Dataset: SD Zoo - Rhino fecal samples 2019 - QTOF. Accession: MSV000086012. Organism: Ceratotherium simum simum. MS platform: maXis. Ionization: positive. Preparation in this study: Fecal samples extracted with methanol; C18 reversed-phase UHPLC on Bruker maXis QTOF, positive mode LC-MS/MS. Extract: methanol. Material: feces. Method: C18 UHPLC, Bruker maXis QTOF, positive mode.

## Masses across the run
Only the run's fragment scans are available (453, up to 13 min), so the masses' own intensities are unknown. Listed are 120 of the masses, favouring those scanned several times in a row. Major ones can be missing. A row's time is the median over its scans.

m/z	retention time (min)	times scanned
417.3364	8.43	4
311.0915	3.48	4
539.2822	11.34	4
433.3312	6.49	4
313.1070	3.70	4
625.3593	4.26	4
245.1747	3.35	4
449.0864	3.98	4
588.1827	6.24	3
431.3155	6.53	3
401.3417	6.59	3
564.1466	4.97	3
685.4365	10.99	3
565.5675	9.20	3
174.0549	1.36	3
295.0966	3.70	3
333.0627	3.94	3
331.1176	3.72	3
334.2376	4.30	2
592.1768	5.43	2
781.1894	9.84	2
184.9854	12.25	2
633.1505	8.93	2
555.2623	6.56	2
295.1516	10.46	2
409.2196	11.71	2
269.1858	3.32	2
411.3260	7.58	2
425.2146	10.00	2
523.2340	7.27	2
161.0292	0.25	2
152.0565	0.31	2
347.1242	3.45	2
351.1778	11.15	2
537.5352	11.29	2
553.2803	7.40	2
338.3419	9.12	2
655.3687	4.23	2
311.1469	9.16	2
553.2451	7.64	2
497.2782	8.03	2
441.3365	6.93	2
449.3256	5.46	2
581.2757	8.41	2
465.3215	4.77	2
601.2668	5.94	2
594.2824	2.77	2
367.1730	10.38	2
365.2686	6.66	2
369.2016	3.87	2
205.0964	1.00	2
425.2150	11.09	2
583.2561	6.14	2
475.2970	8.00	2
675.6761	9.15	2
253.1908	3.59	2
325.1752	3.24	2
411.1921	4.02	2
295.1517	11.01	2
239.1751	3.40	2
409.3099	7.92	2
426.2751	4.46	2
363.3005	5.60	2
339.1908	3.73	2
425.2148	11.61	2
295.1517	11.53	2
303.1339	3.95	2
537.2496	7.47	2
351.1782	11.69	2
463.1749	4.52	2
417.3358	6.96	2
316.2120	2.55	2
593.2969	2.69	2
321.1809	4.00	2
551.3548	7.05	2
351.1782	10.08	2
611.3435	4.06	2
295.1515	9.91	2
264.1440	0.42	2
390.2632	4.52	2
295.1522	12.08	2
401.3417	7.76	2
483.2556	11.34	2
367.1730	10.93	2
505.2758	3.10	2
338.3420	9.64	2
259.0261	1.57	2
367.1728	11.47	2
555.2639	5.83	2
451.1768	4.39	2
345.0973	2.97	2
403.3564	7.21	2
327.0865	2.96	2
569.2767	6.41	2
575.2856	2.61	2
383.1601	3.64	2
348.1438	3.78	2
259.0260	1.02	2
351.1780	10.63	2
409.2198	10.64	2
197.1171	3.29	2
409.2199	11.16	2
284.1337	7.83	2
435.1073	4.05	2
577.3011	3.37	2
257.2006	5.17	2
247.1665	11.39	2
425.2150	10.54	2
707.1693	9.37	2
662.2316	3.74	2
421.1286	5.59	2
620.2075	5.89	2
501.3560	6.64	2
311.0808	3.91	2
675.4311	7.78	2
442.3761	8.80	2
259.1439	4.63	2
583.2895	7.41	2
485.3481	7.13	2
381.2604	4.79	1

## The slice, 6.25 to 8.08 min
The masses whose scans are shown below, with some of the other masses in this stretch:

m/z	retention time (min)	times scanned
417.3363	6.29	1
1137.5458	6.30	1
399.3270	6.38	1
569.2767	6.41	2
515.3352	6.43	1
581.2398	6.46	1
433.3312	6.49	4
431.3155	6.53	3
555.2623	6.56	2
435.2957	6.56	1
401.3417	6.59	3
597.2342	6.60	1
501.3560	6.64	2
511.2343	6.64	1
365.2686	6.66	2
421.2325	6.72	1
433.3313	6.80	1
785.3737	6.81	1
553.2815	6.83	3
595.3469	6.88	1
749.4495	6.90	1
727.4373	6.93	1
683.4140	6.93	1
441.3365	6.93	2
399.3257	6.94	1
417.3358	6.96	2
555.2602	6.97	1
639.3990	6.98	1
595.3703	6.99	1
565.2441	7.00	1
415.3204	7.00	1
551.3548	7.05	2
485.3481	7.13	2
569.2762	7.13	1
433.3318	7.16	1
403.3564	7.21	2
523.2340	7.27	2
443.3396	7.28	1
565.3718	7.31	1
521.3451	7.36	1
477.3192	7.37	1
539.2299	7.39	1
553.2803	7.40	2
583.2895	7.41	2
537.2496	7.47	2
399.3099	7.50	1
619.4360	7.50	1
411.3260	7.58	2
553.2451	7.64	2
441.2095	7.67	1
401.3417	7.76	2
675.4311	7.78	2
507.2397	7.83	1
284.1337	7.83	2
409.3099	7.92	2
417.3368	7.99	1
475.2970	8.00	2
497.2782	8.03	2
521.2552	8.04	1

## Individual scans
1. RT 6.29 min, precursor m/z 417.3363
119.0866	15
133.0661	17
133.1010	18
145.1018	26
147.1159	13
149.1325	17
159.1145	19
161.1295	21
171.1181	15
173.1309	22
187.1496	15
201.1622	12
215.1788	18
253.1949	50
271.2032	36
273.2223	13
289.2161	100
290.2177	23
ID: The ion is C27H45O3+.

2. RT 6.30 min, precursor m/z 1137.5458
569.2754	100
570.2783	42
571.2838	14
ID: Best ion formula, uncertain: C66H73N8O10+. Another ion of the same compound would help confirm this. Much of the strong signal is not assigned to this ion.

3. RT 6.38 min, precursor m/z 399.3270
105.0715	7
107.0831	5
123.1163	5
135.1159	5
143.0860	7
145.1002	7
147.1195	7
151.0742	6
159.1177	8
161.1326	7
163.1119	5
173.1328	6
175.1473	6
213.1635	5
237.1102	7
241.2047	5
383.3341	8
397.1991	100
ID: By mass alone: 173.1328 C13H17+, 161.1326 C12H17+, 145.1002 C11H13+, 143.0860 C11H11+, 123.1163 C9H15+. Formula: undetermined. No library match.

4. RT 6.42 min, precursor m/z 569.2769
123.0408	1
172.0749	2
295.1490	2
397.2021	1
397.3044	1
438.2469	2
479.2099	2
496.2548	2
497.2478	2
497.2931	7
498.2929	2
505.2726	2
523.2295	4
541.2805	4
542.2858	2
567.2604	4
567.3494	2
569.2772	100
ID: Neutral losses: CO to 541.2805. Best ion formula, uncertain: C33H37N4O5+. A better scan would help confirm this.

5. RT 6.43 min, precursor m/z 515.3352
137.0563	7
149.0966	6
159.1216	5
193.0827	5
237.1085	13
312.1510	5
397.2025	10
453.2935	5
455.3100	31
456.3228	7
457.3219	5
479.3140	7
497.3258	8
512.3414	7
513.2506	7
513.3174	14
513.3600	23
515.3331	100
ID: Neutral losses: H2O to 497.3258, 2 H2O to 479.3140. Best ion formula, uncertain: C29H48NaO6+.

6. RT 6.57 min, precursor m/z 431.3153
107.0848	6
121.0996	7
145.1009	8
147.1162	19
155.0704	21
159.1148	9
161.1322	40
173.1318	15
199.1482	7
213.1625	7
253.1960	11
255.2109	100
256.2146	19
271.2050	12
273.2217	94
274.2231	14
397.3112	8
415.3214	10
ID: The ion is C27H43O4+. Confidence 1.00. Likely class: Steroids and steroid derivatives.
Candidates for C27H42O4 [M+H]+, with the chance of each:
- C=C1COC2(OC3CC4C5CCC6CC(O)CCC6(C)C5CCC4(C)C3C2C)C(O)C1 (in silico) (0.11)
- not listed (0.89)

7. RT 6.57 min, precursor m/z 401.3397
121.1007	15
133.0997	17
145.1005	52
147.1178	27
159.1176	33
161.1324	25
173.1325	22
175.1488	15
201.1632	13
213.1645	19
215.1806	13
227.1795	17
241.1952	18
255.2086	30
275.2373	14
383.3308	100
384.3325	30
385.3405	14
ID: C27H45O2+; most likely C27H44O2 as [M+H]+. No structure assigned. Confidence 0.78.
Candidates, with the chance of each:
- 5beta-cholestane-3alpha,7alpha,12alpha,26-tetrol, CC(CO)CCCC(C)C1CCC2C3C(O)CC4CC(O)CCC4(C)C3CC(O)C12C as [M+H-2H2O]+ (0.07)
- 16alpha,27-dihydroxycholesterol, CC(CO)CCCC(C)C1C(O)CC2C3CC=C4CC(O)CCC4(C)C3CCC21C as [M+H-H2O]+ (0.04)
- Colestolone, CC(C)CCCC(C)C1CC(=O)C2=C3CCC4CC(O)CCC4(C)C3CCC21C as [M+H]+ (0.03)
- not listed (0.86)

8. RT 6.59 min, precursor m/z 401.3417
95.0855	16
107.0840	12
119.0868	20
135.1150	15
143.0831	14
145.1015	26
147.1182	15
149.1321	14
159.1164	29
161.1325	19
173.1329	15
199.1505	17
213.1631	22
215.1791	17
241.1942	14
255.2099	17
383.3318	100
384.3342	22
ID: Neutral losses: H2O to 383.3318. [M+H-2H2O]+ of C27H48O4; probably 5beta-cholestane-3alpha,7alpha,12alpha,26-tetrol, CC(CO)CCCC(C)C1CCC2C3C(O)CC4CC(O)CCC4(C)C3CC(O)C12C or a near isomer. Confidence 0.77.
Candidates for C27H48O4 [M+H-2H2O]+, with the chance of each:
- 5beta-cholestane-3alpha,7alpha,12alpha,26-tetrol, CC(CO)CCCC(C)C1CCC2C3C(O)CC4CC(O)CCC4(C)C3CC(O)C12C (0.12)
- not listed (0.88)

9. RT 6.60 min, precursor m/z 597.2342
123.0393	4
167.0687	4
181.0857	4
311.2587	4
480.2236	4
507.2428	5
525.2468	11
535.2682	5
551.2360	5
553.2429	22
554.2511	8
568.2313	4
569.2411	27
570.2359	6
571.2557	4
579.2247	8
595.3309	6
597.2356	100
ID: Neutral losses: H2O to 579.2247, CO2 to 553.2429. Ranked ion formulas (unconfirmed): C33H33N4O7+, score 0.19. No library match.

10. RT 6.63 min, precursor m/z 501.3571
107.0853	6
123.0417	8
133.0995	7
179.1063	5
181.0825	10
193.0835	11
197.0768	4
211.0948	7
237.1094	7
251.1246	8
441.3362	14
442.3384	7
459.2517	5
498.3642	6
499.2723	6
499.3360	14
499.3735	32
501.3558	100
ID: Neutral losses: C2H4O2 to 441.3362. By mass alone: 107.0853 C8H11+. Formula: undetermined. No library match.

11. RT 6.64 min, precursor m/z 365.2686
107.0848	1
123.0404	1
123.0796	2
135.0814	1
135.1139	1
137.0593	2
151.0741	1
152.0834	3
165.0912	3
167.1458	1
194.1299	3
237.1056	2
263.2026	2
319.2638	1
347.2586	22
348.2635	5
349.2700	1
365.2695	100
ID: C22H37O4+; most likely C22H36O4 as [M+H]+. No structure assigned. Confidence 0.90.

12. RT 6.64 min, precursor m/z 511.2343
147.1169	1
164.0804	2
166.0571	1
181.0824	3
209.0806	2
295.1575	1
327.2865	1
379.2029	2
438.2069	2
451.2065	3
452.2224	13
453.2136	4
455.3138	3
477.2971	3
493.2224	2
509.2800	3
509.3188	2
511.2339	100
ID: Neutral losses: H2O to 493.2224. By mass alone: 147.1169 C11H15+. Formula: undetermined. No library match.

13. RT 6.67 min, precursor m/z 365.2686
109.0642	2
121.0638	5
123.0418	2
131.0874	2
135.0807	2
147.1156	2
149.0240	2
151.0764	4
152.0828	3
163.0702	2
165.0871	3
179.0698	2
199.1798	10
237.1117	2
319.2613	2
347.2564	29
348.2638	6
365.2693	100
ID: Neutral losses: H2O to 347.2564. Best ion formula, uncertain: C22H37O4+. Confidence 0.82.
Candidates for C22H36O4 [M+H]+, with the chance of each:
- 2,4-dihydroxy-6-pentadecylbenzoic acid, CCCCCCCCCCCCCCCc1cc(O)cc(O)c1C(=O)O (0.13)
- not listed (0.87)

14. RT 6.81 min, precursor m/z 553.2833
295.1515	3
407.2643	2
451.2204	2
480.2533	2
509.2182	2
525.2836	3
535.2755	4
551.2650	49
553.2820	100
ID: Ranked ion formulas (unconfirmed): C30H41N4O4S+, score 0.10. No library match.

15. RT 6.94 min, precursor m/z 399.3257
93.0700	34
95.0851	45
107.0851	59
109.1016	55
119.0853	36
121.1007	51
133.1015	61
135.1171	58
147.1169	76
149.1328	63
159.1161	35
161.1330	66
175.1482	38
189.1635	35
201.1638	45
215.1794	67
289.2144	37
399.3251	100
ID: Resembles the [M+H-2H2O]+ spectrum of 5beta-Cholestane-3alpha,7alpha,26-triol (CC(CO)CCCC(C)C1CCC2C3C(O)CC4CC(O)CCC4(C)C3CCC12C, m/z 385.3465); the precursor differs by +O -H2. Ion formula C27H43O2+. Likely change: CH2 oxidized to a carbonyl.

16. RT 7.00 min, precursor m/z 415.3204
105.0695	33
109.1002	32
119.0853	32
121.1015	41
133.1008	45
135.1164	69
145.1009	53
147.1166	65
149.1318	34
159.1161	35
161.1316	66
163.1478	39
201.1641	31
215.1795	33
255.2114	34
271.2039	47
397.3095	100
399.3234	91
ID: The ion is C27H43O3+. Confidence 1.00. Likely class: Steroids and steroid derivatives.

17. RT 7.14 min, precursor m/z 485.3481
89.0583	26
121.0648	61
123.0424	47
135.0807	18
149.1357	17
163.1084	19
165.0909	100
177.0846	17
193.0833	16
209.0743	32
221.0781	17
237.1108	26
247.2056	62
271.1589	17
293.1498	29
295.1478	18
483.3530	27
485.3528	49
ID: C27H49O7+; most likely C27H48O7 as [M+H]+. No structure assigned.

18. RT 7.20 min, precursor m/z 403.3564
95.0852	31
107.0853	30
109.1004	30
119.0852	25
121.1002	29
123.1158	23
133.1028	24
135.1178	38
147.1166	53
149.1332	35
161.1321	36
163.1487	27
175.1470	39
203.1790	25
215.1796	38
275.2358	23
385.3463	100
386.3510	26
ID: The ion is C27H47O2+. Confidence 1.00.
Candidates, with the chance of each:
- CC(CO)CCCC(C)C1CCC2C3CCC4CC(O)CCC4(C)C3CC(O)C12C as [M+H-H2O]+ (in silico) (0.06)
- 26-hydroxycholesterol, CC(CO)CCCC(C)C1CCC2C3CC=C4CC(O)CCC4(C)C3CCC12C as [M+H]+ (0.04)
- CC(CO)CCCC(C)C1CCC2C3CC(O)C4CC(O)CCC4(C)C3CCC12C as [M+H-H2O]+ (0.04)
- not listed (0.86)

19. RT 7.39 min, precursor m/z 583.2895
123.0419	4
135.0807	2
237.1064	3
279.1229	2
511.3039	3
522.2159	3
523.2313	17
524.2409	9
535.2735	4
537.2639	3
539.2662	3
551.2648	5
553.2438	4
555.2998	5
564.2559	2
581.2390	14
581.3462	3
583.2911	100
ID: Neutral losses: CH4O to 551.2648. By mass alone: 135.0807 C9H11O+. Formula: undetermined. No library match.

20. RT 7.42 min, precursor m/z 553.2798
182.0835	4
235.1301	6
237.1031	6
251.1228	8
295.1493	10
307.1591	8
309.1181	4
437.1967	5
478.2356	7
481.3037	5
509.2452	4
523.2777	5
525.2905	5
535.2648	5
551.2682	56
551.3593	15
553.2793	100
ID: Best ion formula, uncertain: C30H42NaO8+. A better scan would help confirm this.

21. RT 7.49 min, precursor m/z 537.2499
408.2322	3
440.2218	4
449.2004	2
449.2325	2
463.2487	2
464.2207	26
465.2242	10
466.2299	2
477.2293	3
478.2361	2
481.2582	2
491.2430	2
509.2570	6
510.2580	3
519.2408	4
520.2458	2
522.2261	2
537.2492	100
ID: C32H33N4O4+; most likely C32H32N4O4 as [M+H]+. No structure assigned. Confidence 0.80. Likely class: Tetrapyrroles and derivatives.
Candidates for C32H32N4O4 [M+H]+, with the chance of each:
- C=Cc1c(C)c2cc3nc(cc4[nH]c(cc5nc(cc1[nH]2)C(C)=C5CC)c(C)c4C(=O)O)C(CCC(=O)O)=C3C (0.10)
- CCC1=C(C)C2=CC3=NC(=CC4=NC(=CC5=NC(=CC1=N2)C(C)=C5)C(C)=C4CCC(=O)O)C(CCC(=O)O)=C3C (0.06)
- not listed (0.84)

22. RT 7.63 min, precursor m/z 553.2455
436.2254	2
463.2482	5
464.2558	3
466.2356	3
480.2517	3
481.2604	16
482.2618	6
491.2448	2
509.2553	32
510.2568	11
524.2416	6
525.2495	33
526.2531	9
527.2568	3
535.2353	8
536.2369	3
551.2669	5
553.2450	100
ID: Neutral losses: H2O to 535.2353, CO to 525.2495, CO2 to 509.2553. C32H33N4O5+; most likely C32H32N4O5 as [M+H]+. No structure assigned. Confidence 0.77.

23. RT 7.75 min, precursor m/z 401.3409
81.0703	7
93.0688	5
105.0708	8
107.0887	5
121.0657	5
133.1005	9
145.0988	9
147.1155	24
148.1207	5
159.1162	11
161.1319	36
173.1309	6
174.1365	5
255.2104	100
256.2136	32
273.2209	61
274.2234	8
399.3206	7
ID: By mass alone: 161.1319 C12H17+, 159.1162 C12H15+, 133.1005 C10H13+, 81.0703 C6H9+. Ranked ion formulas (unconfirmed): C27H45O2+, score 0.80. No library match.

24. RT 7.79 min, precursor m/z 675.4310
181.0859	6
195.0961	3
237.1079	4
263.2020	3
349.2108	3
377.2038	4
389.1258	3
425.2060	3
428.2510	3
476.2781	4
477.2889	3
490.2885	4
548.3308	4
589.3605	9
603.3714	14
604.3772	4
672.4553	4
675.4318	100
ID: C34H60N4NaO8+; most likely C34H60N4O8 as [M+Na]+. No structure assigned. Confidence 0.87. Likely class: Peptidomimetics. A better scan would help confirm this.
Candidates for C34H60N4O8 [M+Na]+, with the chance of each:
- CC(C)CC1NC(=O)C(C(C)C)NC(=O)C(C(C)C)OC(=O)C(CC(C)C)N(C)C(=O)C(C(C)C)NC(=O)C(CC(C)C)OC1=O (0.05)
- Sporidesmolide II, CCC(C)C1N=C(O)C(C(C)C)OC(=O)C(CC(C)C)N(C)C(=O)C(C(C)C)N=C(O)C(C(C)C)OC(=O)C(CC(C)C)N=C1O (0.04)
- CC(C)CC1C(=O)OC(C(C)C)C(=O)NC(C(C)C)C(=O)N(C)C(CC(C)C)C(=O)OC(C(C)C)C(=O)NC(C(C)C)C(=O)N1C (in silico) (0.03)
- not listed (0.88)

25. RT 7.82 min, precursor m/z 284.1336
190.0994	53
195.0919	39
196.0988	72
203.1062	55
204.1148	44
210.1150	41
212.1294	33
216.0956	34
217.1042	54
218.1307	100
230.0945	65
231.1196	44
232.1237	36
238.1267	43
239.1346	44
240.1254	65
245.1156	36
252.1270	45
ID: Neutral losses: CH2O2 to 238.1267. Formula: undetermined. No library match.

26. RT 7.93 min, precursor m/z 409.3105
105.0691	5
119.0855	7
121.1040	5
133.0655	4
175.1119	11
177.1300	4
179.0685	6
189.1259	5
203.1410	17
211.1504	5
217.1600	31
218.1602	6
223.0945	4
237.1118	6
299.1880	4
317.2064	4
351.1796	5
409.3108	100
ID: The ion is C28H41O2+. A better scan would help confirm this.

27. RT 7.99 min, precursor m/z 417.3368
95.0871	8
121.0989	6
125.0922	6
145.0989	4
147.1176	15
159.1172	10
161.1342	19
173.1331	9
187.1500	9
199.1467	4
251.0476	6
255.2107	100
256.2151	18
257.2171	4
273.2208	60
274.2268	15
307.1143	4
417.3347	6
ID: [M+H]+ of C27H44O3; probably Tigogenin, CC1CCC2(OC1)OC1CC3C4CCC5CC(O)CCC5(C)C4CCC3(C)C1C2C or a near isomer. A better scan would help confirm this. Confidence 0.73.
Candidates for C27H44O3 [M+H]+, with the chance of each:
- Tigogenin, CC1CCC2(OC1)OC1CC3C4CCC5CC(O)CCC5(C)C4CCC3(C)C1C2C (0.26)
- CC1CCC2(OC1)OC1CC3C4CCC5CCCCC5(C)C4CC(O)C3(C)C1C2C (0.07)
- CC1CCC2(OC1)OC1CC3C4CCC5CCC(O)CC5(C)C4CCC3(C)C1C2C (0.06)
- CC1=C(CCC(C)CO)OC2CC3C4CCC5CC(O)CCC5(C)C4CCC3(C)C12 (0.05)
- CC1COC(C2OC3CC4C5CCC6CC(O)CCC6(C)C5CCC4(C)C3C2C)C1 (0.04)
- not listed (0.52)

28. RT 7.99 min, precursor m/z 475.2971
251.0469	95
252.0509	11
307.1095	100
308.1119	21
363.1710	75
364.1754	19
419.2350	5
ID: C28H44O4P+; most likely C28H43O4P as [M+H]+. No structure assigned. Confidence 0.90. Likely class: Organic phosphoric acids and derivatives.

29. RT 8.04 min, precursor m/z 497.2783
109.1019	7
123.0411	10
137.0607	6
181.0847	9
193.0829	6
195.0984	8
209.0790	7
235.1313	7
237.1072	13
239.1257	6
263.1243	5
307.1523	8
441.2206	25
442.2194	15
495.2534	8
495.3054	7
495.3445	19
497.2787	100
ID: Appears at about the same time as scan 28, and the two masses fit one molecule, C28H43O4P, as [M+H]+ there and [M+Na]+ here. From this scan alone: Best ion formula, uncertain: C24H41N4O5S+. A better scan would help confirm this.

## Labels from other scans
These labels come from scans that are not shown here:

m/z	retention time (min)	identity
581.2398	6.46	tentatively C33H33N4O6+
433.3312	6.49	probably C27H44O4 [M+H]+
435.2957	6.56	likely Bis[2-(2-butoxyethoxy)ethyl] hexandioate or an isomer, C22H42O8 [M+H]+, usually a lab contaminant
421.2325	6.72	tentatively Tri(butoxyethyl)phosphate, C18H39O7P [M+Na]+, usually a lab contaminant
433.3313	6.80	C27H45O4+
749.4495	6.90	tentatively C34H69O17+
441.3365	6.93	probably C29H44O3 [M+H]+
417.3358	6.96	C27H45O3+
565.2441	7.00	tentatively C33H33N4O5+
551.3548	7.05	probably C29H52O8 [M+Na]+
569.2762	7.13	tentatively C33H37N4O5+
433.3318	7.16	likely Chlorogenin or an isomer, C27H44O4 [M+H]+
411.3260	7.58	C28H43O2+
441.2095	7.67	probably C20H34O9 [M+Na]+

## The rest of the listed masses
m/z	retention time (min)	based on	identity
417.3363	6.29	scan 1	probably C27H45O3+
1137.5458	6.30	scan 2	tentatively C66H73N8O10+ (the spectrum may be mixed)
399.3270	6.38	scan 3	no label
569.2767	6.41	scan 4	tentatively C33H37N4O5+
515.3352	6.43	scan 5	tentatively C29H48NaO6+
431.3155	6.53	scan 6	C27H43O4+
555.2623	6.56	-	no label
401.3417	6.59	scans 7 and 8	likely 5beta-cholestane-3alpha,7alpha,12alpha,26-tetrol or an isomer, C27H48O4 [M+H-2H2O]+
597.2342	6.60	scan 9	no label
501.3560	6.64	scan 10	no label
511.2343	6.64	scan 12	no label
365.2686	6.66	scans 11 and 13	probably C22H36O4 [M+H]+
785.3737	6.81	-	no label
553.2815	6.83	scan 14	no label
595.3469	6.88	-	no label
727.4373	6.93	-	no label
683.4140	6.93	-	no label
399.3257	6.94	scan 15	C27H43O2+
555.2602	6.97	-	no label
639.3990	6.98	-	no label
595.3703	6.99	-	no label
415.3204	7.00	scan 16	C27H43O3+
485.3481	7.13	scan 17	probably C27H48O7 [M+H]+
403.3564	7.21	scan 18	C27H47O2+
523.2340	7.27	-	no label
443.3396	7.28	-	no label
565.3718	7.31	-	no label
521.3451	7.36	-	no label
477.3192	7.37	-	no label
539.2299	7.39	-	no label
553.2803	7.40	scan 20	tentatively C30H42NaO8+
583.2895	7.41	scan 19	no label
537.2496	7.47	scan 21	probably C32H32N4O4 [M+H]+
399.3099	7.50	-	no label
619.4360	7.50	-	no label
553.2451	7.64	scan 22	probably C32H32N4O5 [M+H]+
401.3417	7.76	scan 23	no label
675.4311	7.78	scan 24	probably C34H60N4O8 [M+Na]+
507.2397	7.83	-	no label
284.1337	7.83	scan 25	no label
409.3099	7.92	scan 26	probably C28H41O2+
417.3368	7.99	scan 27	likely Tigogenin or an isomer, C27H44O3 [M+H]+
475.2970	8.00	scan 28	probably C28H43O4P [M+H]+
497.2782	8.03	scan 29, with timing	tentatively C24H41N4O5S+, though it may just be [M+Na]+ of the molecule that gives 475.2970 (C28H43O4P)
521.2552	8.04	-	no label